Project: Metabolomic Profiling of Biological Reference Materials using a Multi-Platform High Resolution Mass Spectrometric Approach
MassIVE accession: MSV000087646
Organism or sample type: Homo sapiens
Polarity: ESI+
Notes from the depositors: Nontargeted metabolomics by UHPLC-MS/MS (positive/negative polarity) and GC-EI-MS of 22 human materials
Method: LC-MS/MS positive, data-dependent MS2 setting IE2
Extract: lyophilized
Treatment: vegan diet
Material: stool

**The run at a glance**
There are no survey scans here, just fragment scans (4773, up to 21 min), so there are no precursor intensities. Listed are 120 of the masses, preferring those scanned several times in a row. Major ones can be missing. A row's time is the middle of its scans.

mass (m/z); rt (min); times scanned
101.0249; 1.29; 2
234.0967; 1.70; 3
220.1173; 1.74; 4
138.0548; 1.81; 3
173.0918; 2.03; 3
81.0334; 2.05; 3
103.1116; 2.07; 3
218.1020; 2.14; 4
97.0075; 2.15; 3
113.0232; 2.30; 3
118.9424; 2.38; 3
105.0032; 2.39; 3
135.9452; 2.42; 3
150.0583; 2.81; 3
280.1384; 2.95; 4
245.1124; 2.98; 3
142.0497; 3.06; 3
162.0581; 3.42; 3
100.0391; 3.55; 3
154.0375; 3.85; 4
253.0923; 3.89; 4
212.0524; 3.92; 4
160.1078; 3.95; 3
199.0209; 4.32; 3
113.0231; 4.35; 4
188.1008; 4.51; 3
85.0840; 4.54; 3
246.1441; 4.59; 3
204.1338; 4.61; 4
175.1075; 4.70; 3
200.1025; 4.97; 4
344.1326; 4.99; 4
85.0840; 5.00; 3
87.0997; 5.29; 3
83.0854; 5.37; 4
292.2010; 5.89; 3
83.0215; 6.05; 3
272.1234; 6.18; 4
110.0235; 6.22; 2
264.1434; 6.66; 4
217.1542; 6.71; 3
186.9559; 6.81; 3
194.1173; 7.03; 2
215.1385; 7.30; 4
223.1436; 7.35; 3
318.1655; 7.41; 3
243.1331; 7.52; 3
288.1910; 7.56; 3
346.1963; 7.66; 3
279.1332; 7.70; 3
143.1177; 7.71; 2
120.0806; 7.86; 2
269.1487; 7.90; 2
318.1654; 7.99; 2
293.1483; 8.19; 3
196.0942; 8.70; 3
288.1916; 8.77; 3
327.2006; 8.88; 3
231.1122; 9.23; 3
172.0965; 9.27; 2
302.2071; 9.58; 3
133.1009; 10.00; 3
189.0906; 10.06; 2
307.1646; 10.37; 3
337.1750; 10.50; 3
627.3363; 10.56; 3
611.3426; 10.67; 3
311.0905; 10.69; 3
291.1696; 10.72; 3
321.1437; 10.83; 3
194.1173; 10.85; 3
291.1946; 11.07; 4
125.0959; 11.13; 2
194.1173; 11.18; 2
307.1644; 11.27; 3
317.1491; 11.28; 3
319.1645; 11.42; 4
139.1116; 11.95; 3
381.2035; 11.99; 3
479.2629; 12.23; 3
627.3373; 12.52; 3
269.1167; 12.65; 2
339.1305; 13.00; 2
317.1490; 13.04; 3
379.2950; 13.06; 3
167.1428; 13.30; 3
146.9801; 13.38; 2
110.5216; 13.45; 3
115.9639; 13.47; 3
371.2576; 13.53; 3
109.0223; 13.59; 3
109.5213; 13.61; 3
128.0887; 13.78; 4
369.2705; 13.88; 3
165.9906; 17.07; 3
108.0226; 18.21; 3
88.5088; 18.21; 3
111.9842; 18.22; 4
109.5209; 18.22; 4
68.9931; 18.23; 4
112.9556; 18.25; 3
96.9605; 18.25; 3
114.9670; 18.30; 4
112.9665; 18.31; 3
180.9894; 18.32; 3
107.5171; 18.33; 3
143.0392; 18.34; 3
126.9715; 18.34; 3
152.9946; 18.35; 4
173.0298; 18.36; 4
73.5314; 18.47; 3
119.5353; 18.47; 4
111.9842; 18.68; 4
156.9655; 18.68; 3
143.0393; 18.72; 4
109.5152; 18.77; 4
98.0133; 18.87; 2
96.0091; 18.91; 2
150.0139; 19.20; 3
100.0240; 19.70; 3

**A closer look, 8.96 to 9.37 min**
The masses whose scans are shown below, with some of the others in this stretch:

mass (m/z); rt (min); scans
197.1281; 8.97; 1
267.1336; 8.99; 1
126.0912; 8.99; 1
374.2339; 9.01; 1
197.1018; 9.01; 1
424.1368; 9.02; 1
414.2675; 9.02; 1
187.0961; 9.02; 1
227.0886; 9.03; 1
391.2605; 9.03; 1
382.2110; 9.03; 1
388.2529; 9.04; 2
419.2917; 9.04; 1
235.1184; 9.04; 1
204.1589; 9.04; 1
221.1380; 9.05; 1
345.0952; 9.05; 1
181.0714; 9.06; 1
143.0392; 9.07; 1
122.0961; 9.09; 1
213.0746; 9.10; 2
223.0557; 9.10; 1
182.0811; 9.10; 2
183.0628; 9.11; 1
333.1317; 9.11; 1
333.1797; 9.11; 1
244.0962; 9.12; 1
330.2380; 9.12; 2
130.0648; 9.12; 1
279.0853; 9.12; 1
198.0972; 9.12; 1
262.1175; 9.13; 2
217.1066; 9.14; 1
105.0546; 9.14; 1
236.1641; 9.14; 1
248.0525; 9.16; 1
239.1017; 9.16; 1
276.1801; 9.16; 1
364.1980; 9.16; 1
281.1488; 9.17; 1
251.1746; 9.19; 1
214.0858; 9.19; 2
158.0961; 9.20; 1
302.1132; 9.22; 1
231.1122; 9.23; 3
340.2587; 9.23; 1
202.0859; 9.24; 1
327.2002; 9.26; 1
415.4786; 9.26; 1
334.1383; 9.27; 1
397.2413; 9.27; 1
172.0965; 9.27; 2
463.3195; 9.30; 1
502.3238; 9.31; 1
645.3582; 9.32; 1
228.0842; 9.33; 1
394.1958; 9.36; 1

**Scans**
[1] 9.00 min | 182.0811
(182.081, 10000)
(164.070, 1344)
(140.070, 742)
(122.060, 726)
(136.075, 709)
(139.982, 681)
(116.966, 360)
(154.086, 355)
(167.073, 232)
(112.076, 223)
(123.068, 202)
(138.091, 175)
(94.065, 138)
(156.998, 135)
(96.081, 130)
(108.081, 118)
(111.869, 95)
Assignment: Composition C9H12NO3+; not identified further. Confidence 1.00.
Annotated peaks:
m/z 182.081 C9H12NO3+ (precursor)
m/z 164.070 C9H10NO2+ loss of H2O
m/z 154.086 C8H12NO2+ loss of CO
m/z 140.070 C7H10NO2+ loss of C2H2O
m/z 138.091 C8H12NO+ loss of CO2
m/z 136.075 C8H10NO+ loss of CH2O2
m/z 123.068 C7H9NO+•
m/z 122.060 C7H8NO+ loss of C2H4O2
m/z 112.076 C6H10NO+ loss of C3H2O2
m/z 108.081 C7H10N+ loss of C2H2O3
m/z 96.081 C6H10N+ loss of C3H2O3
m/z 94.065 C6H8N+ loss of C3H4O3

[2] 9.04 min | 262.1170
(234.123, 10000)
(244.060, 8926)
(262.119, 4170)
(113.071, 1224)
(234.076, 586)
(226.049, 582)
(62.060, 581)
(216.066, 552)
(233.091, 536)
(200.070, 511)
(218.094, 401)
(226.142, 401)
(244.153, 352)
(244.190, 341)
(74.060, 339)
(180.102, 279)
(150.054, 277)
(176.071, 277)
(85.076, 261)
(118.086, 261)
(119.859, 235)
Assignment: Ion formula probably C13H16N3O3+. This scan alone may not settle the call. Confidence 0.64.
Annotated peaks:
m/z 262.119 C13H16N3O3+ (precursor)
m/z 234.123 C12H16N3O2+ loss of CO
m/z 216.066 C12H10NO3+ loss of CH6N2
m/z 200.070 C12H10NO2+ loss of CH6N2O
m/z 113.071 C5H9N2O+
m/z 62.060 C2H8NO+

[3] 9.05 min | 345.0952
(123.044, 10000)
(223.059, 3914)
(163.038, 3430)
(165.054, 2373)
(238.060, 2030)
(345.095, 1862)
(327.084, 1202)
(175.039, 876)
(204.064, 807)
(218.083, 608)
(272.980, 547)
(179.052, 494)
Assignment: Ion C18H17O7+, likely [M+H]+ of C18H16O7; structure open. Confidence 0.83.
Annotated peaks:
m/z 345.095 C18H17O7+ (precursor)
m/z 175.039 C10H7O3+
m/z 165.054 C9H9O3+
m/z 163.038 C9H7O3+
m/z 123.044 C7H7O2+

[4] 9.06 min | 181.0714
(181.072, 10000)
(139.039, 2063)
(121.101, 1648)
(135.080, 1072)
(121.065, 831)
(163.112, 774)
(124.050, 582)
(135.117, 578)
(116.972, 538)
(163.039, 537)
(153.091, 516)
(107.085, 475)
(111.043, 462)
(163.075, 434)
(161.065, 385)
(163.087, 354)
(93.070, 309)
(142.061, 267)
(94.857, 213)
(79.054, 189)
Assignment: Ion formula probably C7H9N4O2+. This spectrum alone may not be enough to confirm it.

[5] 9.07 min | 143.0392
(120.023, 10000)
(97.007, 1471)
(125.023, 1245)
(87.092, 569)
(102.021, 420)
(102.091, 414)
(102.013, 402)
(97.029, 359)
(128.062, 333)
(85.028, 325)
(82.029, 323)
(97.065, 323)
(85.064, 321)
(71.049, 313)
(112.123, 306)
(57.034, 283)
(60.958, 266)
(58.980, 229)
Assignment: Formula: undetermined. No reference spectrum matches.

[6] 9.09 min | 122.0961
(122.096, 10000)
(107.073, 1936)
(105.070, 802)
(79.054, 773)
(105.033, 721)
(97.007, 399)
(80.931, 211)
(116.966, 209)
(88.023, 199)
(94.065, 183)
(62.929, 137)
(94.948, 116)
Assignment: Ion C8H12N+, likely [M+H]+ of C8H11N; structure open. Confidence 0.99. Likely class: Benzene and substituted derivatives.
Annotated peaks:
m/z 122.096 C8H12N+ (precursor)
m/z 107.073 C7H9N+•
m/z 105.070 C8H9+ loss of NH3
m/z 94.065 C6H8N+ loss of C2H4
m/z 79.054 C6H7+ loss of C2H5N
Candidates for C8H11N [M+H]+, with the chance of each:
2,5-Xylidine, Cc1ccc(C)c(N)c1 (0.44)
2,3-Xylidine, Cc1cccc(N)c1C (0.11)
3,4-Dimethylaniline, Cc1ccc(N)cc1C (0.10)
2,4-Dimethylaniline, Cc1ccc(N)c(C)c1 (0.08)
not listed (0.27)

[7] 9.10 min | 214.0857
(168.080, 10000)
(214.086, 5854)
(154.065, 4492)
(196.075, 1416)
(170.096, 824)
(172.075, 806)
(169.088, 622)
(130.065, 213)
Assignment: Composition C13H12NO2+; not identified further. Confidence 1.00.
Annotated peaks:
m/z 214.086 C13H12NO2+ (precursor)
m/z 196.075 C13H10NO+ loss of H2O
m/z 172.075 C11H10NO+ loss of C2H2O
m/z 170.096 C12H12N+ loss of CO2
m/z 168.080 C12H10N+ loss of CH2O2
m/z 154.065 C11H8N+ loss of C2H4O2

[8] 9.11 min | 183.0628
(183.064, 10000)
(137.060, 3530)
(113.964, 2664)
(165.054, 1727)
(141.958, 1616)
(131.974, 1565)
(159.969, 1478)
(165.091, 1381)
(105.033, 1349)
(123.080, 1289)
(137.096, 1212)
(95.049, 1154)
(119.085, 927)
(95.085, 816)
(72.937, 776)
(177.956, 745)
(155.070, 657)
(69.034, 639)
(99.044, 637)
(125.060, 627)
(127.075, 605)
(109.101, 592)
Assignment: By mass alone: 127.075 C7H11O2+, 99.044 C5H7O2+, 69.034 C4H5O+. Formula: undetermined. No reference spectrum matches.

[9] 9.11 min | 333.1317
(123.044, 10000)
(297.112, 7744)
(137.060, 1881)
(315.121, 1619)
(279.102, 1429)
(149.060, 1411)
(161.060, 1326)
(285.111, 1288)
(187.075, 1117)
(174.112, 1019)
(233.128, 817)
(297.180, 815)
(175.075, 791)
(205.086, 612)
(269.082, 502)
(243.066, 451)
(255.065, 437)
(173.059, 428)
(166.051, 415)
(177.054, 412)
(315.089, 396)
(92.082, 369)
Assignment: Ion C18H21O6+, likely [M+H]+ of C18H20O6; structure open. Confidence 0.93.
Annotated peaks:
m/z 297.112 C18H17O4+ loss of 2 H2O
m/z 285.111 C17H17O4+ loss of CH4O2
m/z 279.102 C18H15O3+ loss of 3 H2O
m/z 255.065 C15H11O4+
m/z 243.066 C14H11O4+ loss of C4H10O2
m/z 205.086 C12H13O3+
m/z 187.075 C12H11O2+
m/z 177.054 C10H9O3+
m/z 175.075 C11H11O2+
m/z 173.059 C11H9O2+
m/z 161.060 C10H9O2+
m/z 149.060 C9H9O2+
m/z 137.060 C8H9O2+
m/z 123.044 C7H7O2+

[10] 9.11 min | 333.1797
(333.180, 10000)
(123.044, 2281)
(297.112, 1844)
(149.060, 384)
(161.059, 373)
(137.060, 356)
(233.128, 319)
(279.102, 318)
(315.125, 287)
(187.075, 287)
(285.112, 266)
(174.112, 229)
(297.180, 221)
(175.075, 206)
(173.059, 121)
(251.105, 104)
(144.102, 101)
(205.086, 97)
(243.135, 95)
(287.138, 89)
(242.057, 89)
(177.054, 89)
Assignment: By mass alone: 174.112 C8H16NO3+, 137.060 C8H9O2+, 123.044 C7H7O2+. Formula: undetermined. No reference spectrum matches.

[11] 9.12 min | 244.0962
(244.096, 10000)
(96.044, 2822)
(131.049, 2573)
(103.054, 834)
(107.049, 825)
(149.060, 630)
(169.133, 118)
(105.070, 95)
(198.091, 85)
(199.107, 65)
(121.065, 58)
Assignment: Composition C14H14NO3+; not identified further. Confidence 0.94. Likely class: Phenylpropanoic acids.
Annotated peaks:
m/z 244.096 C14H14NO3+ (precursor)
m/z 149.060 C9H9O2+ loss of C5H5NO
m/z 131.049 C9H7O+
m/z 107.049 C7H7O+
m/z 103.054 C8H7+
m/z 96.044 C5H6NO+

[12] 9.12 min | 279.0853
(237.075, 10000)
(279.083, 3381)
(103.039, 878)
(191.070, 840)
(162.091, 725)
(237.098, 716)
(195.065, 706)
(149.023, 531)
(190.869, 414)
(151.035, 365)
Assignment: Composition C14H15O6+; not identified further. Confidence 0.98.
Annotated peaks:
m/z 279.083 C14H15O6+ (precursor)
m/z 237.075 C12H13O5+ loss of C2H2O
m/z 195.065 C10H11O4+ loss of C4H4O2
m/z 191.070 C11H11O3+ loss of C3H4O3
m/z 149.023 C8H5O3+
m/z 103.039 C4H7O3+

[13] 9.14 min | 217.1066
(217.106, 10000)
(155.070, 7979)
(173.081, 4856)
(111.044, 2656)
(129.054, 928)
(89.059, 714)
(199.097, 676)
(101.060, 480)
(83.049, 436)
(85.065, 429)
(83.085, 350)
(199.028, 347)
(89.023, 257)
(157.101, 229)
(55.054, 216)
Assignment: Composition C10H17O5+; not identified further. Confidence 0.99.
Annotated peaks:
m/z 217.106 C10H17O5+ (precursor)
m/z 199.097 C10H15O4+ loss of H2O
m/z 173.081 C8H13O4+ loss of C2H4O
m/z 155.070 C8H11O3+ loss of C2H6O2
m/z 129.054 C6H9O3+ loss of C4H8O2
m/z 111.044 C6H7O2+
m/z 101.060 C5H9O2+
m/z 89.059 C4H9O2+
m/z 85.065 C5H9O+
m/z 83.085 C6H11+
m/z 83.049 C5H7O+

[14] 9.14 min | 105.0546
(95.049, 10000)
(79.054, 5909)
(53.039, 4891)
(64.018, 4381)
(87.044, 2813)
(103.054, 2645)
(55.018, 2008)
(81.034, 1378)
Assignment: Ion C4H9O3+, likely [M+H]+ of C4H8O3; structure open.

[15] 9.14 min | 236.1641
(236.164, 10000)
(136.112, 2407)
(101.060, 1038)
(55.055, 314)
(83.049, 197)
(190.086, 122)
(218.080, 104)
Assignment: Composition C14H22NO2+; not identified further. Confidence 1.00.
Annotated peaks:
m/z 236.164 C14H22NO2+ (precursor)
m/z 136.112 C9H14N+
m/z 101.060 C5H9O2+
m/z 83.049 C5H7O+
m/z 55.055 C4H7+

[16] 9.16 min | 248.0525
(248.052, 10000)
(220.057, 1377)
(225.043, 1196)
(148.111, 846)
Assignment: Composition C10H11NNaO5+; not identified further. Another ion of the same compound would help confirm this.

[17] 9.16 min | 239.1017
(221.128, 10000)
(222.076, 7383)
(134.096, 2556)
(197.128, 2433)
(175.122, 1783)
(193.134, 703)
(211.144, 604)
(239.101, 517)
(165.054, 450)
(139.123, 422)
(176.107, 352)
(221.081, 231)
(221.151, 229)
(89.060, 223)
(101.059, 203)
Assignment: Composition C11H15N2O4+; not identified further. This scan alone may not settle the call.

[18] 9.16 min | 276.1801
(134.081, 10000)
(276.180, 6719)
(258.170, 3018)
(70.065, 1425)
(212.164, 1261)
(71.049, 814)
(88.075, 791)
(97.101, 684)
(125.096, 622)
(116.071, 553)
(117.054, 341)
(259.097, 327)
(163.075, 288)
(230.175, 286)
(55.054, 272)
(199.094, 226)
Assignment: Ion C13H26NO5+, likely [M+H]+ of C13H25NO5; structure open. Confidence 0.99.
Annotated peaks:
m/z 276.180 C13H26NO5+ (precursor)
m/z 258.170 C13H24NO4+ loss of H2O
m/z 212.164 C12H22NO2+ loss of CH2O2 + H2O
m/z 134.081 C5H12NO3+
m/z 125.096 C8H13O+
m/z 116.071 C5H10NO2+
m/z 97.101 C7H13+
m/z 88.075 C4H10NO+
m/z 71.049 C4H7O+
m/z 70.065 C4H8N+

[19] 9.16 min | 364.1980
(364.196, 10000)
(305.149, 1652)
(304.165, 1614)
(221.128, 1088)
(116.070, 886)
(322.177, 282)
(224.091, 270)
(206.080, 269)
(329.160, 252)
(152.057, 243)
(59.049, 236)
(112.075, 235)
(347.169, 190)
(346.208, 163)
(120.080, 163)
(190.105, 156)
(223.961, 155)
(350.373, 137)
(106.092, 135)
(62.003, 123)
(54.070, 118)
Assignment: By mass alone: 120.080 C8H10N+, 116.070 C5H10NO2+, 112.075 C6H10NO+, 59.049 C3H7O+. Formula: undetermined. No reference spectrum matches.

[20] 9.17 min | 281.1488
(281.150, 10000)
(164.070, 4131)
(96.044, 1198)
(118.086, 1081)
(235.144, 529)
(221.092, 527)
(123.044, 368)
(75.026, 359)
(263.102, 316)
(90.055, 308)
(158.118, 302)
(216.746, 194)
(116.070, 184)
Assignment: Ion C14H21N2O4+, likely [M+H]+ of C14H20N2O4; structure open. Confidence 0.82. Likely class: Carboxylic acids and derivatives.
Annotated peaks:
m/z 281.150 C14H21N2O4+ (precursor)
m/z 235.144 C13H19N2O2+ loss of CH2O2
m/z 221.092 C11H13N2O3+ loss of C3H8O
m/z 164.070 C9H10NO2+
m/z 158.118 C8H16NO2+
m/z 123.044 C7H7O2+
m/z 118.086 C5H12NO2+
m/z 116.070 C5H10NO2+
m/z 96.044 C5H6NO+
m/z 90.055 C3H8NO2+

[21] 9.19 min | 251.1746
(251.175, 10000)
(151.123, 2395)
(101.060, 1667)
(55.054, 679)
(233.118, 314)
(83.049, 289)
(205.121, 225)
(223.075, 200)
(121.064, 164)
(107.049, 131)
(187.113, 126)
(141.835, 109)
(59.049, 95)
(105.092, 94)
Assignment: Composition C14H23N2O2+; not identified further. Confidence 0.99.
Annotated peaks:
m/z 251.175 C14H23N2O2+ (precursor)
m/z 205.121 C13H17O2+ loss of CH6N2
m/z 151.123 C9H15N2+
m/z 121.064 C8H9O+
m/z 107.049 C7H7O+
m/z 101.060 C5H9O2+
m/z 83.049 C5H7O+
m/z 55.054 C4H7+

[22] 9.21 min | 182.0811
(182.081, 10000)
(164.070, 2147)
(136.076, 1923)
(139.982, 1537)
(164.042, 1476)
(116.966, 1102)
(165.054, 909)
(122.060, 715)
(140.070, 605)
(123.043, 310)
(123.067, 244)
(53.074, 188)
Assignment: Composition C9H12NO3+; not identified further. Confidence 1.00.
Annotated peaks:
m/z 182.081 C9H12NO3+ (precursor)
m/z 165.054 C9H9O3+ loss of NH3
m/z 164.070 C9H10NO2+ loss of H2O
m/z 140.070 C7H10NO2+ loss of C2H2O
m/z 136.076 C8H10NO+ loss of CH2O2
m/z 123.067 C7H9NO+•
m/z 123.043 C7H7O2+ loss of C2H5NO
m/z 122.060 C7H8NO+ loss of C2H4O2

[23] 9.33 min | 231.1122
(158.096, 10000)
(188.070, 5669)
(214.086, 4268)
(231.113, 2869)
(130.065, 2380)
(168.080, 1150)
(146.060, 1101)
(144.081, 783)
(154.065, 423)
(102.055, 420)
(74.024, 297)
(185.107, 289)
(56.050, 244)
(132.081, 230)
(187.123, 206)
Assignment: Tetrahydroharman-3-carboxylic acid, C13H14N2O2, [M+H]+, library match (level 2). SMILES CC1NC(C(=O)O)Cc2c1[nH]c1ccccc21. Belongs to Alkaloids and derivatives / Harmala alkaloids.
Annotated peaks:
m/z 231.113 C13H15N2O2+ (precursor)
m/z 214.086 C13H12NO2+ loss of NH3
m/z 188.070 C11H10NO2+ loss of C2H5N
m/z 187.123 C12H15N2+ loss of CO2
m/z 185.107 C12H13N2+ loss of CH2O2
m/z 168.080 C12H10N+ loss of CH5NO2
m/z 158.096 C11H12N+ loss of C2H3NO2
m/z 154.065 C11H8N+ loss of C2H7NO2
m/z 146.060 C9H8NO+ loss of C4H7NO
m/z 144.081 C10H10N+ loss of C3H5NO2
m/z 132.081 C9H10N+ loss of C4H5NO2
m/z 130.065 C9H8N+ indolylmethyl (quinolinium)
m/z 102.055 C4H8NO2+
m/z 74.024 C2H4NO2+
m/z 56.050 C3H6N+

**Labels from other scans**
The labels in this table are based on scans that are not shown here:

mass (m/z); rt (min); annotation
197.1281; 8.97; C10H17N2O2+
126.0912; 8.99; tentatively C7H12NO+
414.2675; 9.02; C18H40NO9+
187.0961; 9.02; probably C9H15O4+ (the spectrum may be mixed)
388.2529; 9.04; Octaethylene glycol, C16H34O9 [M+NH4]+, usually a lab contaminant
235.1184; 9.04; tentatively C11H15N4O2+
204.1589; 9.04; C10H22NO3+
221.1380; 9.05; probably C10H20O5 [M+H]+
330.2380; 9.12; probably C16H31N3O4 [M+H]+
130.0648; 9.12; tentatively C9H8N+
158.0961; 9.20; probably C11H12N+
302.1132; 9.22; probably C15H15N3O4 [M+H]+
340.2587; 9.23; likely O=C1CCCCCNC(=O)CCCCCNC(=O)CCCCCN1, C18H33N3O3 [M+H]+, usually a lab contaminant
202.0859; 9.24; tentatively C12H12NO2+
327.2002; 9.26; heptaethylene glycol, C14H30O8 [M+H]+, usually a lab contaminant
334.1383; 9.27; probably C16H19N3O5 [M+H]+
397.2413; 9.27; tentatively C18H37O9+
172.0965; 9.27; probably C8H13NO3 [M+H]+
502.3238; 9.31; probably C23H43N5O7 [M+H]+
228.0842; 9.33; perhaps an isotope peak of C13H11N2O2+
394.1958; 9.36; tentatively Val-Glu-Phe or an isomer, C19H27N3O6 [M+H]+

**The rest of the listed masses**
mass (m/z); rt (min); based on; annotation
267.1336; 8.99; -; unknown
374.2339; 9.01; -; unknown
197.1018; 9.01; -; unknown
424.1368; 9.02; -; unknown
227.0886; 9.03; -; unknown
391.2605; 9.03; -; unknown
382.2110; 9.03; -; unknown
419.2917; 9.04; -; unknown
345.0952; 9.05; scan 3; probably C18H16O7 [M+H]+
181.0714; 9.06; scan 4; tentatively C7H9N4O2+
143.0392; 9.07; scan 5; unknown
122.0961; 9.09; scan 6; probably C8H11N [M+H]+
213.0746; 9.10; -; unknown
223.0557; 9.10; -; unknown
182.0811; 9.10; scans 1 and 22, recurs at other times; C9H12NO3+ (perhaps background, or a peak's tail)
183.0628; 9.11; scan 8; unknown
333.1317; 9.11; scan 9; probably C18H20O6 [M+H]+
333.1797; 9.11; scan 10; unknown
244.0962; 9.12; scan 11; C14H14NO3+
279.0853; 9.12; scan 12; C14H15O6+
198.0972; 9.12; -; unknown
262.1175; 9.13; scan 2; tentatively C13H16N3O3+
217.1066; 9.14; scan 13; C10H17O5+
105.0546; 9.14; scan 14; probably C4H8O3 [M+H]+
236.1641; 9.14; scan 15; C14H22NO2+
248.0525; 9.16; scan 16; probably C10H11NNaO5+
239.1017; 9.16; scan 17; probably C11H15N2O4+
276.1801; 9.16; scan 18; probably C13H25NO5 [M+H]+
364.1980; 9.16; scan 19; unknown
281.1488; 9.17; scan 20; probably C14H20N2O4 [M+H]+
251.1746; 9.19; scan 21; C14H23N2O2+
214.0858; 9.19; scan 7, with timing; probably [M+H-NH3]+ of the molecule that gives 231.1122 (putatively Tetrahydroharman-3-carboxylic acid)
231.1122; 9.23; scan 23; putatively Tetrahydroharman-3-carboxylic acid, C13H14N2O2 [M+H]+
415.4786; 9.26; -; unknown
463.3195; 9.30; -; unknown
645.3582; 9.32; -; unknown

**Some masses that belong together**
- At 9.23 min, 2 masses probably come from one molecule, putatively Tetrahydroharman-3-carboxylic acid (C13H14N2O2): 231.1122 [M+H]+ and 214.0858 [M+H-NH3]+.